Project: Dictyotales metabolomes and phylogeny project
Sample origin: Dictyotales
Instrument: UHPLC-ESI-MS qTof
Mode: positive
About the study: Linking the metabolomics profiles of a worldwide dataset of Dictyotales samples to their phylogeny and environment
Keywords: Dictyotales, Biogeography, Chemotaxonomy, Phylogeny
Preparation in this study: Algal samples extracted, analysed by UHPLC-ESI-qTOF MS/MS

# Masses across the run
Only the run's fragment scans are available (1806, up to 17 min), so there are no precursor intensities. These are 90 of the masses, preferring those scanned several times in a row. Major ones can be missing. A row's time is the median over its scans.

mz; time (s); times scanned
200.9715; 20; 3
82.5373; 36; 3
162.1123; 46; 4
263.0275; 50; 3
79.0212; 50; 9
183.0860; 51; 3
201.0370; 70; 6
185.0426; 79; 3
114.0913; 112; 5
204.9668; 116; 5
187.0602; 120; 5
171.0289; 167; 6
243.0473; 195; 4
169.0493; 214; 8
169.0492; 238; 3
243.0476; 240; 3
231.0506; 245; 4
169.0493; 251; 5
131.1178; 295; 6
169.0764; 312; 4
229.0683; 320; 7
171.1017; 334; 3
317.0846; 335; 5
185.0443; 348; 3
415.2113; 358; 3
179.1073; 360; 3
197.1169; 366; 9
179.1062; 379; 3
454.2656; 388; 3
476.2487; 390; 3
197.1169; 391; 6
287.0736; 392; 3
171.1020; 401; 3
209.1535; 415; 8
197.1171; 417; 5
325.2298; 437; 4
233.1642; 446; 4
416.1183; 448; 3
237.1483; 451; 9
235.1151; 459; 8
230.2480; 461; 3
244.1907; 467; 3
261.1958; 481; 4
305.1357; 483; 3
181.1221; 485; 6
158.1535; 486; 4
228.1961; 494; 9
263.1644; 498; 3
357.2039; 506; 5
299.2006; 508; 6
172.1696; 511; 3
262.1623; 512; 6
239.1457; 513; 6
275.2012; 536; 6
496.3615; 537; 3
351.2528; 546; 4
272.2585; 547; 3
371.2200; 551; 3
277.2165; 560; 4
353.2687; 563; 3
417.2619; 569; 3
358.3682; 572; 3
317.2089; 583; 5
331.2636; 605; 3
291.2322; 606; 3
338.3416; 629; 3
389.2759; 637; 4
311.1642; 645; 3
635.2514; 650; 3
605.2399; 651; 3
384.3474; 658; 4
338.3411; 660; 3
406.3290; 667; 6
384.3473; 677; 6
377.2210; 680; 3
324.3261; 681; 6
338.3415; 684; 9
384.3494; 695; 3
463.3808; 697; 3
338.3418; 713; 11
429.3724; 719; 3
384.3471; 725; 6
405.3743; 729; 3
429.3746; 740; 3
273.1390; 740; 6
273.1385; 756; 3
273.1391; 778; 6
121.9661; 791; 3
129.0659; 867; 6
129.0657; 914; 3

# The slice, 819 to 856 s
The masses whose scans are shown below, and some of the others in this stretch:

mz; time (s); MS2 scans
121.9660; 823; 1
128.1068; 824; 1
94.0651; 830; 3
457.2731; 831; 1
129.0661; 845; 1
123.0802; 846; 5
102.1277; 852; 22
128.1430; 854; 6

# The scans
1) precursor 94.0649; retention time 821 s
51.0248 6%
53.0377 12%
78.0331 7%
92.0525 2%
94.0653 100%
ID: Composition C6H8N+; not identified further. Confidence 1.00.

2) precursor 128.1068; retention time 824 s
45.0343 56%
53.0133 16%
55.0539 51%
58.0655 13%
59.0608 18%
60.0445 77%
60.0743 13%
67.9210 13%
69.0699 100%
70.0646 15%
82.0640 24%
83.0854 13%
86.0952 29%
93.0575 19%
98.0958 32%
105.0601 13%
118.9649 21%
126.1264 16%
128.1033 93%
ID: C7H14NO+; most likely C7H13NO as [M+H]+. No structure assigned. Confidence 0.91.
Possible structures for C7H13NO [M+H]+ (probability):
  30% 1-acetylpiperidine, CC(=O)N1CCCCC1
  6% 3-quinuclidinol, OC1CN2CCC1CC2
  3% 2-(cyclopentylamino)acetaldehyde, O=CCNC1CCCC1
  61% not listed

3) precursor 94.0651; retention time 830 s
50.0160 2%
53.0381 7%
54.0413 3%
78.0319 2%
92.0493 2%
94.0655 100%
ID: Composition C6H8N+; not identified further. Confidence 1.00.

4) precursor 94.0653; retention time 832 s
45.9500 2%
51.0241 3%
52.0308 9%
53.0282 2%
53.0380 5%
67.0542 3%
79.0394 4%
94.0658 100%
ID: Composition C6H8N+; not identified further. Confidence 0.99. Class: Pyridines and derivatives.
Possible structures (probability):
  20% N-Methylpyridinium, C[n+]1ccccc1 as [M]+
  16% 2-Methylpyridine, Cc1ccccn1 as [M+H]+
  64% not listed

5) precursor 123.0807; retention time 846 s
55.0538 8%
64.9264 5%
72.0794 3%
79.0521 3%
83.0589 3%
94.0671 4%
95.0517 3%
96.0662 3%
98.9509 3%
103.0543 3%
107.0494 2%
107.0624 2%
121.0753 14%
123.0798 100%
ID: Tentative composition C8H11O+. A better scan would help confirm this.

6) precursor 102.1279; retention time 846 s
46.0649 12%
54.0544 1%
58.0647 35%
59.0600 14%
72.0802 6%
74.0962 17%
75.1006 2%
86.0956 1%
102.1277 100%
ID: Losses from the precursor: C2H4 to 74.0962, C4H8 to 46.0649. Fragments: 74.0962 C4H12N+, 58.0647 C3H8N+, 46.0649 C2H8N+. Likely Triethylamine, CCN(CC)CC (C6H15N, [M+H]+). Confidence 0.82.
Possible structures for C6H15N [M+H]+ (probability):
  82% Triethylamine, CCN(CC)CC
  18% not listed

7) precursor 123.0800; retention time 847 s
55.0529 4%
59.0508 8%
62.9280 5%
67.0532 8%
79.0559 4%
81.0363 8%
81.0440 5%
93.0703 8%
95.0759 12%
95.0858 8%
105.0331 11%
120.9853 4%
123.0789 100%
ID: Losses from the precursor: CO to 95.0858, CH2O to 93.0703. Tentative composition C8H11O+.

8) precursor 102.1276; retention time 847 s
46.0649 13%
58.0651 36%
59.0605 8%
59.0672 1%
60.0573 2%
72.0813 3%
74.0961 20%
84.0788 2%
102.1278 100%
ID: Losses from the precursor: C2H4 to 74.0961, C4H8 to 46.0649. Assigned product ions: 74.0961 C4H12N+, 72.0813 C4H10N+, 58.0651 C3H8N+, 46.0649 C2H8N+. Likely Triethylamine, CCN(CC)CC (C6H15N, [M+H]+). Confidence 0.82. Class: Organonitrogen compounds.
Possible structures for C6H15N [M+H]+ (probability):
  82% Triethylamine, CCN(CC)CC
  18% not listed

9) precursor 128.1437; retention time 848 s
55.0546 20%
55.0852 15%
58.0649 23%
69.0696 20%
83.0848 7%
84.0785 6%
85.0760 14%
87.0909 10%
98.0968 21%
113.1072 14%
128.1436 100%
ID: Losses from the precursor: C3H9N to 69.0696. C8H18N+; most likely C8H17N as [M+H]+. No structure assigned. Confidence 0.86.
Possible structures for C8H17N [M+H]+ (probability):
  4% 2-cyclohexylethanamine, NCCC1CCCCC1
  4% 2,3,4,4-tetramethylpyrrolidine, CC1NCC(C)(C)C1C
  3% Coniine, CCCC1CCCCN1
  89% not listed

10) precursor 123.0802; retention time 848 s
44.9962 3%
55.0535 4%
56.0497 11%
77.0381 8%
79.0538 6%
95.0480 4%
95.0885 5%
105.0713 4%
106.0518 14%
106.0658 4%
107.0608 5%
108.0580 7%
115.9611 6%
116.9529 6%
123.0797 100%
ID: Losses from the precursor: C2H4 to 95.0480, C2H6O to 77.0381. C8H11O+; most likely C8H10O as [M+H]+. No structure assigned.

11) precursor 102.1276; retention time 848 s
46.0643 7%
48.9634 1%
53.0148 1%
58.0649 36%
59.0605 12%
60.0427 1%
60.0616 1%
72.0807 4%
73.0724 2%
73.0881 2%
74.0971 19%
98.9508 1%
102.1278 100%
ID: Losses from the precursor: C2H4 to 74.0971, C4H8 to 46.0643. Likely Triethylamine, CCN(CC)CC (C6H15N, [M+H]+). Confidence 0.82.
Possible structures for C6H15N [M+H]+ (probability):
  82% Triethylamine, CCN(CC)CC
  18% not listed

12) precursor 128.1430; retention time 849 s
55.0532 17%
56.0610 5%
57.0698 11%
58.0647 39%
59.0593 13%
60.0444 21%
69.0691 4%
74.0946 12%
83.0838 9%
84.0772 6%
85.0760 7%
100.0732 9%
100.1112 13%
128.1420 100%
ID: C8H18N+; most likely C8H17N as [M+H]+. No structure assigned. Confidence 0.93.

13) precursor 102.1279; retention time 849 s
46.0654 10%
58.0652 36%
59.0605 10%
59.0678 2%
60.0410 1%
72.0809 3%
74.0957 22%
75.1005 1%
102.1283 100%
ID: Losses from the precursor: C2H4 to 74.0957, C4H8 to 46.0654. Assigned product ions: 74.0957 C4H12N+, 58.0652 C3H8N+. Likely Triethylamine, CCN(CC)CC (C6H15N, [M+H]+). Confidence 0.82.
Possible structures for C6H15N [M+H]+ (probability):
  82% Triethylamine, CCN(CC)CC
  18% not listed

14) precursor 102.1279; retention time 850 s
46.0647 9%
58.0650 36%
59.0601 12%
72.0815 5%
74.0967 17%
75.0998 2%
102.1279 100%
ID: Losses from the precursor: C2H4 to 74.0967, C4H8 to 46.0647. Assigned ions: 74.0967 C4H12N+, 72.0815 C4H10N+, 58.0650 C3H8N+, 46.0647 C2H8N+. Likely Triethylamine, CCN(CC)CC (C6H15N, [M+H]+). Confidence 0.82. Class: Organonitrogen compounds.
Possible structures for C6H15N [M+H]+ (probability):
  82% Triethylamine, CCN(CC)CC
  18% not listed

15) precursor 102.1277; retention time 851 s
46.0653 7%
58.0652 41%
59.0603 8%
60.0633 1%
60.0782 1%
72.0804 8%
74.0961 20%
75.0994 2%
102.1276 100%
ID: Losses from the precursor: C2H4 to 74.0961, C4H8 to 46.0653. Likely Triethylamine, CCN(CC)CC (C6H15N, [M+H]+). Confidence 0.82. Class: Organonitrogen compounds.
Possible structures for C6H15N [M+H]+ (probability):
  82% Triethylamine, CCN(CC)CC
  18% not listed

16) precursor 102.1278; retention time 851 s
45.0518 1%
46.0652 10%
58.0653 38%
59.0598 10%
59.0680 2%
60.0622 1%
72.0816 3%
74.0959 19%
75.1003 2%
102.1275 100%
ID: Losses from the precursor: C2H4 to 74.0959, C4H8 to 46.0652. Likely Triethylamine, CCN(CC)CC (C6H15N, [M+H]+). Confidence 0.82. Class: Organonitrogen compounds.
Possible structures for C6H15N [M+H]+ (probability):
  82% Triethylamine, CCN(CC)CC
  18% not listed

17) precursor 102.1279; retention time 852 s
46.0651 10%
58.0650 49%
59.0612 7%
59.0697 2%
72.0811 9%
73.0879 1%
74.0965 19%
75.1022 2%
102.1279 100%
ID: Losses from the precursor: C2H4 to 74.0965, C4H8 to 46.0651. Peaks explained: 74.0965 C4H12N+, 72.0811 C4H10N+, 58.0650 C3H8N+, 46.0651 C2H8N+. Likely Triethylamine, CCN(CC)CC (C6H15N, [M+H]+). Confidence 0.82. Class: Organonitrogen compounds.
Possible structures for C6H15N [M+H]+ (probability):
  82% Triethylamine, CCN(CC)CC
  18% not listed

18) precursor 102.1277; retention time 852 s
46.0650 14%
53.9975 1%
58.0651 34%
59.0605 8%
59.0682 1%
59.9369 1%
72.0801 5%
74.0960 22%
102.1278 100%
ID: Losses from the precursor: C2H4 to 74.0960, C4H8 to 46.0650. Likely Triethylamine, CCN(CC)CC (C6H15N, [M+H]+). Confidence 0.82. Class: Organonitrogen compounds.
Possible structures for C6H15N [M+H]+ (probability):
  82% Triethylamine, CCN(CC)CC
  18% not listed

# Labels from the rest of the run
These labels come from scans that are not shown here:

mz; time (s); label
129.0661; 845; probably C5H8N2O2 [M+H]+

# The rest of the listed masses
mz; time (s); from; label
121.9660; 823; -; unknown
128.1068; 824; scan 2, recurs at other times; probably C7H13NO [M+H]+ (perhaps background, or a peak's tail)
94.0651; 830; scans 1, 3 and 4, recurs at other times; C6H8N+ (perhaps background, or a peak's tail)
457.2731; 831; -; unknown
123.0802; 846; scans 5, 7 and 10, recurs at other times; probably C8H10O [M+H]+ (perhaps background, or a peak's tail)
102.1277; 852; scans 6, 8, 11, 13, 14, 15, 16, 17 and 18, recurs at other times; likely Triethylamine, C6H15N [M+H]+, usually a lab contaminant (perhaps background, or a peak's tail)
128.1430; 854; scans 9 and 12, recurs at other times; probably C8H17N [M+H]+ (perhaps background, or a peak's tail)